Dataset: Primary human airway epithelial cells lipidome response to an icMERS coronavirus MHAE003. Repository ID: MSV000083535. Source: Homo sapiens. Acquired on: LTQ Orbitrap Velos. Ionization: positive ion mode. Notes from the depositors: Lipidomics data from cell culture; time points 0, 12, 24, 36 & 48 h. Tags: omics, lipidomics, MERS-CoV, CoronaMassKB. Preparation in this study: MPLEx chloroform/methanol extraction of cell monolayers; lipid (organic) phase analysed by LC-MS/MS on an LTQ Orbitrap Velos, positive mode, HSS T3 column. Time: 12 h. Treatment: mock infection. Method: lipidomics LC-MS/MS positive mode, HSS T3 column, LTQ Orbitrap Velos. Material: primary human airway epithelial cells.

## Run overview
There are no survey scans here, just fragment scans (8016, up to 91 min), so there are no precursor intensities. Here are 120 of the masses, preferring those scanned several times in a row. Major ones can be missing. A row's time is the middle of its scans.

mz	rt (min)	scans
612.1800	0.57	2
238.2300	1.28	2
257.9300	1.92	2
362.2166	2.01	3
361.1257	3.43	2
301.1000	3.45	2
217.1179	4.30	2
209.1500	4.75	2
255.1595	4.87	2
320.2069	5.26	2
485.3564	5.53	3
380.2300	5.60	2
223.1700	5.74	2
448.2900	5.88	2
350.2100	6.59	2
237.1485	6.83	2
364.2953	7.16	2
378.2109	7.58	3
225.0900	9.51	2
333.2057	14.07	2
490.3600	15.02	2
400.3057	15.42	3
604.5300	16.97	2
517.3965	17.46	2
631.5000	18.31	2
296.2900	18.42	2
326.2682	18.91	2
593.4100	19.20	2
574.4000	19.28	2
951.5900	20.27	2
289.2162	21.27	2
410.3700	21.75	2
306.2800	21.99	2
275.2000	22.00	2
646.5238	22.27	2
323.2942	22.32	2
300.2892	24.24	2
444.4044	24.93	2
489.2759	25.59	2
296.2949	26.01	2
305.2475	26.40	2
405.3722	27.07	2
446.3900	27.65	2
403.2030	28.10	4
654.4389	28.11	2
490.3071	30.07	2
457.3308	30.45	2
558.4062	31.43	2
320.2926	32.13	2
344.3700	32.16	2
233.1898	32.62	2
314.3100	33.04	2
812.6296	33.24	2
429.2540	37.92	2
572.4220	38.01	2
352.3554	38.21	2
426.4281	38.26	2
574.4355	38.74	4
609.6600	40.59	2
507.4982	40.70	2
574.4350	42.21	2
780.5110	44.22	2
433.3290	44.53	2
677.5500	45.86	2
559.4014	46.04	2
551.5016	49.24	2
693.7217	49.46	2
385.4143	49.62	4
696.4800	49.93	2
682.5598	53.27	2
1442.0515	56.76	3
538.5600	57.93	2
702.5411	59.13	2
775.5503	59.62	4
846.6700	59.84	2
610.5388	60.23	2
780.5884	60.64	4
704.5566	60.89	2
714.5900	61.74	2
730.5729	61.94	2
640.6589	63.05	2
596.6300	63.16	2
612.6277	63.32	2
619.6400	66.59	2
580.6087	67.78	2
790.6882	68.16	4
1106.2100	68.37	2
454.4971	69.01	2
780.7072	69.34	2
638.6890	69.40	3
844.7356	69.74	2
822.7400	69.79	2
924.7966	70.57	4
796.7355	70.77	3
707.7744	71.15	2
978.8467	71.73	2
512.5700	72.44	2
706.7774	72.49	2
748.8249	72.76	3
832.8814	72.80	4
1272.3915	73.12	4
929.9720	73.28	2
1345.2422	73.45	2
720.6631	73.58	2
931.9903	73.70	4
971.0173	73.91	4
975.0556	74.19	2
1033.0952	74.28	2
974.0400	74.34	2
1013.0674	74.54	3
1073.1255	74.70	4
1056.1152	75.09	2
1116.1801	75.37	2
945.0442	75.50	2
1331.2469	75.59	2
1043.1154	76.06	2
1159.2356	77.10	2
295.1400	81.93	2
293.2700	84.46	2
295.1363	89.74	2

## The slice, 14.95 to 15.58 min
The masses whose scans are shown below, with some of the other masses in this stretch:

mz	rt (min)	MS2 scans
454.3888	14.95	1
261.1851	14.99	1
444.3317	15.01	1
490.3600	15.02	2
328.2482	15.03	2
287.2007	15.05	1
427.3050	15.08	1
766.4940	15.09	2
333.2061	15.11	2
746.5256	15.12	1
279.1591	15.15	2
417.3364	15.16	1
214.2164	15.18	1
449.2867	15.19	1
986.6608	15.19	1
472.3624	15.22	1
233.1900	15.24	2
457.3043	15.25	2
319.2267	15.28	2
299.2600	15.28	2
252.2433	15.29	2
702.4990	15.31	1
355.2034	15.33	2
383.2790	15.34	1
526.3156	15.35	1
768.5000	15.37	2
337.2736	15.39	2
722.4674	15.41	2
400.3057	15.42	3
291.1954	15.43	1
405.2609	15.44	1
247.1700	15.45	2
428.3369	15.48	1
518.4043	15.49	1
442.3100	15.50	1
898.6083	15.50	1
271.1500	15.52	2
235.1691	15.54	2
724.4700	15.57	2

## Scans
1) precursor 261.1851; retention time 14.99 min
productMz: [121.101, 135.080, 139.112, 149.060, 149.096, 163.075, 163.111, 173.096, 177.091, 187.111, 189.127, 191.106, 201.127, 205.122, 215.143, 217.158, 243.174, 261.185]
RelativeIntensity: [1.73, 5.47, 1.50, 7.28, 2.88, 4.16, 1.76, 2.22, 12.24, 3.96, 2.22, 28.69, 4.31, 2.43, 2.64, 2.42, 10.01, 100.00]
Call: C17H25O2+; most likely C17H24O2 as [M+H]+. No structure assigned. (p = 0.85).
Assigned peaks: m/z 261.185 C17H25O2+ (precursor) | m/z 243.174 C17H23O+ (loss of H2O) | m/z 217.158 C15H21O+ (loss of C2H4O) | m/z 215.143 C15H19O+ (loss of C2H6O) | m/z 205.122 C13H17O2+ (loss of C4H8) | m/z 201.127 C14H17O+ (loss of C3H8O) | m/z 191.106 C12H15O2+ (loss of C5H10) | m/z 189.127 C13H17O+ (loss of C4H8O) | m/z 187.111 C13H15O+ (loss of C4H10O) | m/z 177.091 C11H13O2+ (loss of C6H12) | m/z 173.096 C12H13O+ (loss of C5H12O) | m/z 163.111 C11H15O+ (loss of C6H10O) | m/z 163.075 C10H11O2+ (loss of C7H14) | m/z 149.096 C10H13O+ | m/z 149.060 C9H9O2+ | m/z 139.112 C9H15O+ | m/z 135.080 C9H11O+ | m/z 121.101 C9H13+

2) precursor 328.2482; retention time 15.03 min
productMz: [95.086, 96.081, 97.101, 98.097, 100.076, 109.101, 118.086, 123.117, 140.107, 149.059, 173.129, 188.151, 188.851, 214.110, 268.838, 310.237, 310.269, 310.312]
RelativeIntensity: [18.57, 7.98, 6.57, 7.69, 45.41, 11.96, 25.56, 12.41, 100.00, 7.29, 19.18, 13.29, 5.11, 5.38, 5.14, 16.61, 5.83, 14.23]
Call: Best ion formula, uncertain: C18H34NO4+. (p = 0.64).
Assigned peaks: m/z 310.237 C18H32NO3+ (loss of H2O) | m/z 149.059 C9H9O2+ | m/z 140.107 C8H14NO+ | m/z 123.117 C9H15+ | m/z 118.086 C5H12NO2+ | m/z 109.101 C8H13+ | m/z 100.076 C5H10NO+ | m/z 98.097 C6H12N+ | m/z 97.101 C7H13+ | m/z 96.081 C6H10N+ | m/z 95.086 C7H11+

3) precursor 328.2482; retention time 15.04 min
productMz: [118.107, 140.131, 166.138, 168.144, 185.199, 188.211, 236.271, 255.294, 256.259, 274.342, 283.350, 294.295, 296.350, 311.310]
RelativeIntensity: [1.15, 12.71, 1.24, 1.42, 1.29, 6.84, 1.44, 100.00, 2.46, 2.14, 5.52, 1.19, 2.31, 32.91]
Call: Best ion formula, uncertain: C18H34NO4+. This scan alone may not settle the call. Some main peaks are unassigned, so the spectrum may be mixed.

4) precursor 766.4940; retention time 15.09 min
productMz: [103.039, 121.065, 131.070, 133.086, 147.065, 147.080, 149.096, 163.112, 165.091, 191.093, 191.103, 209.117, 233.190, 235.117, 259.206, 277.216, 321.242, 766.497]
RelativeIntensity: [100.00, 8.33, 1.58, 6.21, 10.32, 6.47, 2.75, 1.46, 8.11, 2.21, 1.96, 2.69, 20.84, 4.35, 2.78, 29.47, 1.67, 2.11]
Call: C38H72NO14+; most likely C38H68O14 as [M+NH4]+. No structure assigned. (p = 1.00).
Assigned peaks: m/z 766.497 C38H72NO14+ (precursor) | m/z 277.216 C18H29O2+ | m/z 235.117 C10H19O6+ | m/z 233.190 C16H25O+ | m/z 165.091 C10H13O2+ | m/z 147.080 C10H11O+ | m/z 147.065 C6H11O4+ | m/z 133.086 C6H13O3+ | m/z 121.065 C8H9O+ | m/z 103.039 C4H7O3+
Possible structures for C38H68O14 [M+NH4]+ (probability): CCCCCCCCc1ccc(OCCOCCOCCOCCOCCOCCOCCOCCOCCOCCOCCOCC(=O)O)cc1 0.20 | CC(C)(C)CC(C)(C)c1ccc(OCCOCCOCCOCCOCCOCCOCCOCCOCCOCCOCCOCC(=O)O)cc1 (in silico) 0.13 | none of these 0.67

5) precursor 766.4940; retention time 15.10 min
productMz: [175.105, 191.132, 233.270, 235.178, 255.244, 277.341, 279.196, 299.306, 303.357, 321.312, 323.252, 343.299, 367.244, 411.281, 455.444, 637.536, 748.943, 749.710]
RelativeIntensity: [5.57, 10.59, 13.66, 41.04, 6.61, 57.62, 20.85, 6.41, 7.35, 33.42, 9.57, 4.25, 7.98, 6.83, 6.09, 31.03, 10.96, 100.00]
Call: Ion formula C38H72NO14+; adduct and structure open. This scan alone may not settle the call. Some main peaks are unassigned, so the spectrum may be mixed.

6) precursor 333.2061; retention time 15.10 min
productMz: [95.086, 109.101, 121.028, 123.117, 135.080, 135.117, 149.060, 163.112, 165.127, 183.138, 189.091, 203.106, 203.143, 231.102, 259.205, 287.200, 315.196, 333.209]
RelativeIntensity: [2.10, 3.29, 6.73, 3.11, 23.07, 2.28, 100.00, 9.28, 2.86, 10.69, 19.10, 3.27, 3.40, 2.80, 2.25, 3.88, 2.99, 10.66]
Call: Ion formula C20H29O4+; adduct and structure open. (p = 0.99).
Assigned peaks: m/z 333.209 C20H29O4+ (precursor) | m/z 189.091 C12H13O2+ | m/z 183.138 C11H19O2+ | m/z 163.112 C11H15O+ | m/z 149.060 C9H9O2+ | m/z 135.080 C9H11O+ | m/z 121.028 C7H5O2+

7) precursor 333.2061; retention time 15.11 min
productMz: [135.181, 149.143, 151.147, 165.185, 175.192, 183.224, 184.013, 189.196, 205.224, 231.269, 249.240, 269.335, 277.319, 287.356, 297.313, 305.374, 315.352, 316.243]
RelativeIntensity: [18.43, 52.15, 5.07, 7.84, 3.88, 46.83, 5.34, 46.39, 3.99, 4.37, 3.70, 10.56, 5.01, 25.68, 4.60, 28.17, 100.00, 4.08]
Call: Ion formula C20H29O4+; adduct and structure open. This scan alone may not settle the call. Some main peaks are unassigned, so the spectrum may be mixed.

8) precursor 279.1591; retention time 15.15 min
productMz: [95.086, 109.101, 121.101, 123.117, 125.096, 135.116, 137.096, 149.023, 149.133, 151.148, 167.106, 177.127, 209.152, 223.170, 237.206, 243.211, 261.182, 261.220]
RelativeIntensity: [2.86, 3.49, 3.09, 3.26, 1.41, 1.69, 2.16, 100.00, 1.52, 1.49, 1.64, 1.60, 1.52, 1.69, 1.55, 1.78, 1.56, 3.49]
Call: Level 3: C16H22O4 | [M+H]+ | Dibutyl phthalate or isomer | CCCCOC(=O)c1ccccc1C(=O)OCCCC.
Assigned peaks: m/z 149.023 C8H5O3+ | m/z 137.096 C9H13O+ | m/z 135.116 C10H15+ | m/z 125.096 C8H13O+ | m/z 123.117 C9H15+ | m/z 121.101 C9H13+ | m/z 109.101 C8H13+ | m/z 95.086 C7H11+

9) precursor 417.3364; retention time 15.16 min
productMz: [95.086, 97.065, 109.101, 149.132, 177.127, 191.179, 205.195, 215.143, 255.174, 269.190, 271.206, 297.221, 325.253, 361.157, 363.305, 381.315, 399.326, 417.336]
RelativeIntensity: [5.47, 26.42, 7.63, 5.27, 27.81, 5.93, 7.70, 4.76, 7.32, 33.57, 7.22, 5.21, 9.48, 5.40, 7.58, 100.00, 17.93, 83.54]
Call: C27H45O3+; most likely C27H44O3 as [M+H]+. No structure assigned. (p = 0.76). Likely class: Steroids and steroid derivatives.
Assigned peaks: m/z 417.336 C27H45O3+ (precursor) | m/z 399.326 C27H43O2+ (loss of H2O) | m/z 381.315 C27H41O+ (loss of 2 H2O) | m/z 363.305 C27H39+ (loss of 3 H2O) | m/z 271.206 C19H27O+ | m/z 215.143 C15H19O+ | m/z 205.195 C15H25+ | m/z 191.179 C14H23+ | m/z 177.127 C12H17O+ | m/z 149.132 C11H17+ | m/z 109.101 C8H13+ | m/z 97.065 C6H9O+ | m/z 95.086 C7H11+

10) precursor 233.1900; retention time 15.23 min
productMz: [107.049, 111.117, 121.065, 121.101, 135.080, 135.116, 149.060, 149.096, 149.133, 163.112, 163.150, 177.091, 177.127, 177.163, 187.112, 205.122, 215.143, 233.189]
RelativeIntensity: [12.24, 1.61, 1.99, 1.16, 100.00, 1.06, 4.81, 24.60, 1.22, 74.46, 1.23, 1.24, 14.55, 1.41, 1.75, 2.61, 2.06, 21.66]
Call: Ion formula C16H25O+; adduct and structure open. (p = 1.00).
Assigned peaks: m/z 233.189 C16H25O+ (precursor) | m/z 177.127 C12H17O+ (loss of C4H8) | m/z 163.112 C11H15O+ (loss of C5H10) | m/z 149.096 C10H13O+ (loss of C6H12) | m/z 135.080 C9H11O+ (loss of C7H14) | m/z 107.049 C7H7O+
Possible structures for C16H24O [M+H]+ (probability): 6-ethoxy-1,1,4,4-tetramethyl-2,3-dihydronaphthalene, CCOc1ccc2c(c1)C(C)(C)CCC2(C)C 0.06 | 3-ethyl-5,5,8,8-tetramethyl-6,7-dihydronaphthalen-2-ol, CCc1cc2c(cc1O)C(C)(C)CCC2(C)C 0.05 | none of these 0.89

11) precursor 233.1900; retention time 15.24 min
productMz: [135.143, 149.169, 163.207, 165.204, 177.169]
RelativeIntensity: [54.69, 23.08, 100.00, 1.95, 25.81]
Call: Ion formula C16H25O+; adduct and structure open. This scan alone may not settle the call. Some main peaks are unassigned, so the spectrum may be mixed.

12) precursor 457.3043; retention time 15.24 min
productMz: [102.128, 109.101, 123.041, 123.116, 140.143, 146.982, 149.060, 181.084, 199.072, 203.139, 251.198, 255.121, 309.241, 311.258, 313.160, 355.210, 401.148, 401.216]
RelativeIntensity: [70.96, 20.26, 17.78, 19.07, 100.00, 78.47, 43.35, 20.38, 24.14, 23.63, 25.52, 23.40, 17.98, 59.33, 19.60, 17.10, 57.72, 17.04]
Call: Fragments with one fitting formula: 140.143 C9H18N+, 123.116 C9H15+, 109.101 C8H13+, 102.128 C6H16N+.

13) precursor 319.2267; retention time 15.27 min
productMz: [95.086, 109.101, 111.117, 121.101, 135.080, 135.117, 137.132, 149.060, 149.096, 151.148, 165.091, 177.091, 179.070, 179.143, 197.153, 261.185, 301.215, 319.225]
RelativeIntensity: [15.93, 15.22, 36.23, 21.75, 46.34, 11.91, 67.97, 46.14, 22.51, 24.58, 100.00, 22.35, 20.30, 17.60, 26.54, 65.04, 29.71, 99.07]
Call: Ion formula C20H31O3+; adduct and structure open. (p = 0.99).
Assigned peaks: m/z 319.225 C20H31O3+ (precursor) | m/z 301.215 C20H29O2+ (loss of H2O) | m/z 261.185 C17H25O2+ (loss of C3H6O) | m/z 197.153 C12H21O2+ | m/z 179.143 C12H19O+ | m/z 179.070 C10H11O3+ | m/z 177.091 C11H13O2+ | m/z 165.091 C10H13O2+ | m/z 151.148 C11H19+ | m/z 149.096 C10H13O+ | m/z 149.060 C9H9O2+ | m/z 137.132 C10H17+ | m/z 135.117 C10H15+ | m/z 135.080 C9H11O+ | m/z 121.101 C9H13+ | m/z 111.117 C8H15+ | m/z 109.101 C8H13+ | m/z 95.086 C7H11+

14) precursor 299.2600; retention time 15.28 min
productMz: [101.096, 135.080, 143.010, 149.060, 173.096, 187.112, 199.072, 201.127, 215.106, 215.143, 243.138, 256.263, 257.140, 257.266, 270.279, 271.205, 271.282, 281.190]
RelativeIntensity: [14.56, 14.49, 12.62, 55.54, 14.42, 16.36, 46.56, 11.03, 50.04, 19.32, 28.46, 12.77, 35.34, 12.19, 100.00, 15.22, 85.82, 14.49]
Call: No confident match or formula.

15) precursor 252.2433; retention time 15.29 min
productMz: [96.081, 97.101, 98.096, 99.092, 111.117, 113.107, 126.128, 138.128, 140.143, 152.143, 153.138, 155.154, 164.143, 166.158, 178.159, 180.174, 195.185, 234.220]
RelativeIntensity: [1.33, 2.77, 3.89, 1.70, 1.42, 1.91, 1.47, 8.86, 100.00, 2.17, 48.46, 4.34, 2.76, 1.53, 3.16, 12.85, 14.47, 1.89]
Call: C15H30N3+; most likely C15H29N3 as [M+H]+. No structure assigned. (p = 0.97).
Assigned peaks: m/z 195.185 C12H23N2+ (loss of C3H7N) | m/z 180.174 C12H22N+ (loss of C3H8N2) | m/z 155.154 C9H19N2+ (loss of C6H11N) | m/z 153.138 C9H17N2+ (loss of C6H13N) | m/z 140.143 C9H18N+ | m/z 138.128 C9H16N+

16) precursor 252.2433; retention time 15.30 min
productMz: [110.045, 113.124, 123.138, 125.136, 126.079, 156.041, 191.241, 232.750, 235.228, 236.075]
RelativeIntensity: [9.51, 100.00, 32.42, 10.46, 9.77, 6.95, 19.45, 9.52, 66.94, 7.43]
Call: Ion formula C15H30N3+; adduct and structure open. This scan alone may not settle the call. Some main peaks are unassigned, so the spectrum may be mixed.

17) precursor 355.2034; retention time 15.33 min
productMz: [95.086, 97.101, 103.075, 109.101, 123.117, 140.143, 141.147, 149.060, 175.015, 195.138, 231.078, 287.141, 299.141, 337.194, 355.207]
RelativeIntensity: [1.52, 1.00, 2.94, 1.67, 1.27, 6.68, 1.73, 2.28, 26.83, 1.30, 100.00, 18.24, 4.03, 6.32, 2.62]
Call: Best ion formula, uncertain: C19H32O4P+. (p = 0.61).
Assigned peaks: m/z 355.207 C19H32O4P+ (precursor) | m/z 337.194 C19H30O3P+ (loss of H2O) | m/z 299.141 C15H24O4P+ (loss of C4H8) | m/z 287.141 C14H24O4P+ (loss of C5H8) | m/z 231.078 C10H16O4P+ | m/z 175.015 C6H8O4P+

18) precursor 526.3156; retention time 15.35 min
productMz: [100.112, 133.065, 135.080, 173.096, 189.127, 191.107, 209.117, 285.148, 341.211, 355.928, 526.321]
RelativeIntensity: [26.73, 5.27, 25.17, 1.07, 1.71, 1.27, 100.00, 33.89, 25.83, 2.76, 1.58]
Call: Ion formula C31H44NO6+; adduct and structure open. (p = 0.98).
Assigned peaks: m/z 526.321 C31H44NO6+ (precursor) | m/z 341.211 C22H29O3+ | m/z 285.148 C18H21O3+ | m/z 209.117 C12H17O3+ | m/z 135.080 C9H11O+ | m/z 133.065 C9H9O+

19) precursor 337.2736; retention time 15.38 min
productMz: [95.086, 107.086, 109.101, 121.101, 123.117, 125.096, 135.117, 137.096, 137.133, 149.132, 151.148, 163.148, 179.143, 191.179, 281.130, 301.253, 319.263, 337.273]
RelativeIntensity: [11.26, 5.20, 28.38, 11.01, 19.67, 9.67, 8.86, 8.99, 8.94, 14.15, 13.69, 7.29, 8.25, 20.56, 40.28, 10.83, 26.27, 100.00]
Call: Ion formula C21H37O3+; adduct and structure open. (p = 0.99).
Assigned peaks: m/z 337.273 C21H37O3+ (precursor) | m/z 319.263 C21H35O2+ (loss of H2O) | m/z 301.253 C21H33O+ (loss of 2 H2O) | m/z 191.179 C14H23+ | m/z 179.143 C12H19O+ | m/z 163.148 C12H19+ | m/z 151.148 C11H19+ | m/z 149.132 C11H17+ | m/z 137.133 C10H17+ | m/z 137.096 C9H13O+ | m/z 135.117 C10H15+ | m/z 125.096 C8H13O+ | m/z 123.117 C9H15+ | m/z 121.101 C9H13+ | m/z 109.101 C8H13+ | m/z 107.086 C8H11+ | m/z 95.086 C7H11+

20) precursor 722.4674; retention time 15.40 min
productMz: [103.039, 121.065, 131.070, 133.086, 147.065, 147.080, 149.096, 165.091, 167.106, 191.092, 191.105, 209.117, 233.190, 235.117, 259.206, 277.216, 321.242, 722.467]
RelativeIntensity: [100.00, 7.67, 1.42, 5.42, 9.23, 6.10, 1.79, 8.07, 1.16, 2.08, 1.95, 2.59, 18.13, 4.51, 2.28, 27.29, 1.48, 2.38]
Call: Tentatively CC(C)(C)CC(C)(C)c1ccc(OCCOCCOCCOCCOCCOCCOCCOCCOCCOCCOCC(=O)O)cc1 (C36H64O13, [M+NH4]+). (p = 0.54).
Assigned peaks: m/z 722.467 C36H68NO13+ (precursor) | m/z 277.216 C18H29O2+ | m/z 235.117 C10H19O6+ | m/z 233.190 C16H25O+ | m/z 165.091 C10H13O2+ | m/z 147.080 C10H11O+ | m/z 147.065 C6H11O4+ | m/z 133.086 C6H13O3+ | m/z 121.065 C8H9O+ | m/z 103.039 C4H7O3+
Possible structures for C36H64O13 [M+NH4]+ (probability): CC(C)(C)CC(C)(C)c1ccc(OCCOCCOCCOCCOCCOCCOCCOCCOCCOCCOCC(=O)O)cc1 0.54 | CCCCCCCCc1ccc(OCCOCCOCCOCCOCCOCCOCCOCCOCCOCCOCC(=O)O)cc1 0.14 | none of these 0.32

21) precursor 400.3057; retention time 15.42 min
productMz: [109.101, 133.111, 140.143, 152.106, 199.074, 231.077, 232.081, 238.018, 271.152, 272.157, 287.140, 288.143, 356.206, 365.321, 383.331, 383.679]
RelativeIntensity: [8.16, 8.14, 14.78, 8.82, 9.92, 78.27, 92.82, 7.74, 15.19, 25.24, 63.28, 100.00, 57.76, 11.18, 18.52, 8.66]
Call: Best ion formula, uncertain: C22H42NO5+. This scan alone may not settle the call. Some main peaks are unassigned, so the spectrum may be mixed.

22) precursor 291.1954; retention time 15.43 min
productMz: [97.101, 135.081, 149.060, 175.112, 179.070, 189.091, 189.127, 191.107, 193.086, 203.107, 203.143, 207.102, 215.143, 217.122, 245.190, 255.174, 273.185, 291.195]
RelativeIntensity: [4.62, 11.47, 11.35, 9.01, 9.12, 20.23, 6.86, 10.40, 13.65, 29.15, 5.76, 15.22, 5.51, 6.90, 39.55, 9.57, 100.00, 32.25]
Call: C18H27O3+; most likely C18H26O3 as [M+H]+. No structure assigned. (p = 0.89).
Assigned peaks: m/z 291.195 C18H27O3+ (precursor) | m/z 273.185 C18H25O2+ (loss of H2O) | m/z 255.174 C18H23O+ (loss of 2 H2O) | m/z 245.190 C17H25O+ (loss of CH2O2) | m/z 217.122 C14H17O2+ (loss of C4H10O) | m/z 215.143 C15H19O+ (loss of C3H8O2) | m/z 207.102 C12H15O3+ (loss of C6H12) | m/z 203.143 C14H19O+ (loss of C4H8O2) | m/z 203.107 C13H15O2+ (loss of C5H12O) | m/z 193.086 C11H13O3+ (loss of C7H14) | m/z 191.107 C12H15O2+ | m/z 189.127 C13H17O+ | m/z 189.091 C12H13O2+ | m/z 179.070 C10H11O3+ | m/z 175.112 C12H15O+ | m/z 149.060 C9H9O2+ | m/z 135.081 C9H11O+ | m/z 97.101 C7H13+

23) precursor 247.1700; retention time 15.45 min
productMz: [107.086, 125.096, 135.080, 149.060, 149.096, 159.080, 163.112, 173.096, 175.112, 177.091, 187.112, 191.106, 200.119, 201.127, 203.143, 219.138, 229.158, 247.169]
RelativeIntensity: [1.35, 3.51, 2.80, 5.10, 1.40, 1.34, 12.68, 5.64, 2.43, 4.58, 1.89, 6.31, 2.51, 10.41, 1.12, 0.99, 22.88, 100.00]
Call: C16H23O2+; most likely C16H22O2 as [M+H]+. No structure assigned. (p = 0.94).
Assigned peaks: m/z 247.169 C16H23O2+ (precursor) | m/z 229.158 C16H21O+ (loss of H2O) | m/z 219.138 C14H19O2+ (loss of C2H4) | m/z 203.143 C14H19O+ (loss of C2H4O) | m/z 201.127 C14H17O+ (loss of C2H6O) | m/z 200.119 C14H16O+• | m/z 191.106 C12H15O2+ (loss of C4H8) | m/z 187.112 C13H15O+ (loss of C3H8O) | m/z 177.091 C11H13O2+ (loss of C5H10) | m/z 175.112 C12H15O+ (loss of C4H8O) | m/z 173.096 C12H13O+ (loss of C4H10O) | m/z 163.112 C11H15O+ (loss of C5H8O) | m/z 159.080 C11H11O+ (loss of C5H12O) | m/z 149.096 C10H13O+ (loss of C6H10O) | m/z 149.060 C9H9O2+ (loss of C7H14) | m/z 135.080 C9H11O+ | m/z 125.096 C8H13O+ | m/z 107.086 C8H11+

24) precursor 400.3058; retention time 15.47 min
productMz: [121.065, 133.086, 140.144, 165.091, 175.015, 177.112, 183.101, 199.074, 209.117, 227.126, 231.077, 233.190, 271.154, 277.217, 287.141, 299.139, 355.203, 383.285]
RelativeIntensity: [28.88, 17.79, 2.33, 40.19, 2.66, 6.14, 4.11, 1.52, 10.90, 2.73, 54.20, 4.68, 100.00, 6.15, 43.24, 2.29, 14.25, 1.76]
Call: Likely Triton X-45(n=4), CC(C)(C)CC(C)(C)c1ccc(OCCOCCOCCOCCO)cc1 (C22H38O5, [M+NH4]+). (p = 0.70).
Assigned peaks: m/z 271.154 C14H23O5+ (*c1ccc(OCCOCCOCCOCCO)cc1) | m/z 209.117 C12H17O3+ | m/z 183.101 C10H15O3+ | m/z 165.091 C10H13O2+ | m/z 121.065 C8H9O+
Possible structures for C22H38O5 [M+NH4]+ (probability): Triton X-45(n=4), CC(C)(C)CC(C)(C)c1ccc(OCCOCCOCCOCCO)cc1 0.70 | CCCCCC(C)(C)c1ccc(OCCOCCOCCOCCO)cc1 0.04 | none of these 0.26

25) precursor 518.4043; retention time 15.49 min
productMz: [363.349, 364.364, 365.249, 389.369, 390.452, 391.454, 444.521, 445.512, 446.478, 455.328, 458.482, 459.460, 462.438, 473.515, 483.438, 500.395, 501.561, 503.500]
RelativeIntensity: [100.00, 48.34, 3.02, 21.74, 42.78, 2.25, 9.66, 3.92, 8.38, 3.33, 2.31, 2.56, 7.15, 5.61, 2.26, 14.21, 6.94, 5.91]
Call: Best ion formula, uncertain: C28H56NO7+. (p = 0.57).
Assigned peaks: m/z 500.395 C28H54NO6+ (loss of H2O)

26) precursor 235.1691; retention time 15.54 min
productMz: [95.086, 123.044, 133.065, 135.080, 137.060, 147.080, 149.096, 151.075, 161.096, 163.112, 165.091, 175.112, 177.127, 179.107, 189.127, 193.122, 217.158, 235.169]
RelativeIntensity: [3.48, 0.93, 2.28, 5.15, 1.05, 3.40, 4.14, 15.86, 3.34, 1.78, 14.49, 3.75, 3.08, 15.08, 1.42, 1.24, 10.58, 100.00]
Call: C15H23O2+; most likely C15H22O2 as [M+H]+. No structure assigned. (p = 0.98). Likely class: Organooxygen compounds.
Assigned peaks: m/z 235.169 C15H23O2+ (precursor) | m/z 217.158 C15H21O+ (loss of H2O) | m/z 193.122 C12H17O2+ (loss of C3H6) | m/z 189.127 C13H17O+ (loss of C2H6O) | m/z 179.107 C11H15O2+ (loss of C4H8) | m/z 177.127 C12H17O+ (loss of C3H6O) | m/z 175.112 C12H15O+ (loss of C3H8O) | m/z 165.091 C10H13O2+ (loss of C5H10) | m/z 163.112 C11H15O+ (loss of C4H8O) | m/z 161.096 C11H13O+ (loss of C4H10O) | m/z 151.075 C9H11O2+ (loss of C6H12) | m/z 149.096 C10H13O+ (loss of C5H10O) | m/z 147.080 C10H11O+ (loss of C5H12O) | m/z 137.060 C8H9O2+ (loss of C7H14) | m/z 135.080 C9H11O+ | m/z 133.065 C9H9O+ | m/z 123.044 C7H7O2+ | m/z 95.086 C7H11+

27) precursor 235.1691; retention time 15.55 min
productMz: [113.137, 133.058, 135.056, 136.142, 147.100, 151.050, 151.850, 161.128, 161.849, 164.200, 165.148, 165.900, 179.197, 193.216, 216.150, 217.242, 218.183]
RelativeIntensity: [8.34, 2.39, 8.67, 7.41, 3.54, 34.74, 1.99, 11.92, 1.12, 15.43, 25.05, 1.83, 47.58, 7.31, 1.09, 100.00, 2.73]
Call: Ion formula C15H23O2+; adduct and structure open. This scan alone may not settle the call. Some main peaks are unassigned, so the spectrum may be mixed.

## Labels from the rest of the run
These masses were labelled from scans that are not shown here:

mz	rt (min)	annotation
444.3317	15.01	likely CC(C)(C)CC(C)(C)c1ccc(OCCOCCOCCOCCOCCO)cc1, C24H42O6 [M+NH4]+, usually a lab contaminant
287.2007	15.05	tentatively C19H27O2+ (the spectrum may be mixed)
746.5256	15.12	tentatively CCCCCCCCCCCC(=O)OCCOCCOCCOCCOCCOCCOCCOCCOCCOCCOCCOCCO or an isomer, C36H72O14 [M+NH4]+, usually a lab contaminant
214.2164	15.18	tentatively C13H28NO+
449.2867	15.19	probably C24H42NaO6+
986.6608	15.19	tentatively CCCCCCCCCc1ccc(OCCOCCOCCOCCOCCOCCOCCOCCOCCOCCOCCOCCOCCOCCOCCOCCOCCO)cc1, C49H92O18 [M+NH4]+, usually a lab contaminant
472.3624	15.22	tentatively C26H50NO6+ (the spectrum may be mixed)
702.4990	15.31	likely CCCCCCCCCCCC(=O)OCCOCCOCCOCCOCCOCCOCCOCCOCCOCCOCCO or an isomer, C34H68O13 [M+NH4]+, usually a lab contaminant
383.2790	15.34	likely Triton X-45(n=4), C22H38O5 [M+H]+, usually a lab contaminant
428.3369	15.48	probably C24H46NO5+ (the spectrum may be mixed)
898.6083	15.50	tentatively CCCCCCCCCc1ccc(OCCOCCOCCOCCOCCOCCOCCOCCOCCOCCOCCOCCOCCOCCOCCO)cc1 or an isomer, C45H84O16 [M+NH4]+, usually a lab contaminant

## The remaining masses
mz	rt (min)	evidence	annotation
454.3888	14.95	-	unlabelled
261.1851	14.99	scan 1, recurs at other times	probably C17H24O2 [M+H]+ (perhaps background, or a peak's tail)
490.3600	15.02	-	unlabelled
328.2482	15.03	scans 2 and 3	tentatively C18H34NO4+
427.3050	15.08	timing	probably [M+H]+ of the molecule that gives 444.3317 (likely CC(C)(C)CC(C)(C)c1ccc(OCCOCCOCCOCCOCCO)cc1), usually a lab contaminant
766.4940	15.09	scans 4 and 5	probably C38H68O14 [M+NH4]+, in a PEG-type series, so probably a contaminant
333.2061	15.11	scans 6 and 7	C20H29O4+
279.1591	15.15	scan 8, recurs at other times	tentatively Dibutyl phthalate or an isomer, C16H22O4 [M+H]+, usually a lab contaminant (perhaps background, or a peak's tail)
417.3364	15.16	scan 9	probably C27H44O3 [M+H]+
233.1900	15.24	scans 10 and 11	C16H25O+
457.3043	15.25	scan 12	unlabelled
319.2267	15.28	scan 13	C20H31O3+
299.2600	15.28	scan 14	unlabelled
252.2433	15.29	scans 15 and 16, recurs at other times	probably C15H29N3 [M+H]+ (perhaps background, or a peak's tail)
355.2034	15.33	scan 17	tentatively C19H32O4P+
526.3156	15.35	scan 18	C31H44NO6+
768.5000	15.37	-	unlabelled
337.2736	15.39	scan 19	C21H37O3+
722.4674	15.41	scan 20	tentatively CC(C)(C)CC(C)(C)c1ccc(OCCOCCOCCOCCOCCOCCOCCOCCOCCOCCOCC(=O)O)cc1, C36H64O13 [M+NH4]+, usually a lab contaminant
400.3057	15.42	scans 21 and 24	likely Triton X-45(n=4), C22H38O5 [M+NH4]+, usually a lab contaminant
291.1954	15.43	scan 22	probably C18H26O3 [M+H]+
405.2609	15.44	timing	probably [M+Na]+ of the molecule that gives 400.3057 (likely Triton X-45(n=4)), usually a lab contaminant
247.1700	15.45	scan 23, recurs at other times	probably C16H22O2 [M+H]+ (perhaps background, or a peak's tail)
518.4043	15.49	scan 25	tentatively C28H56NO7+
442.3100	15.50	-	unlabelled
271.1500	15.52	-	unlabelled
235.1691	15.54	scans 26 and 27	probably C15H22O2 [M+H]+
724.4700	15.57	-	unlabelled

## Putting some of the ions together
- At 15.01 min, 2 masses probably come from one molecule, likely CC(C)(C)CC(C)(C)c1ccc(OCCOCCOCCOCCOCCO)cc1 (C24H42O6), usually a lab contaminant: 444.3317 [M+NH4]+ and 427.3050 [M+H]+.
- At 15.42 min, 2 masses probably come from one molecule, likely Triton X-45(n=4) (C22H38O5), usually a lab contaminant: 400.3057 [M+NH4]+ and 405.2609 [M+Na]+.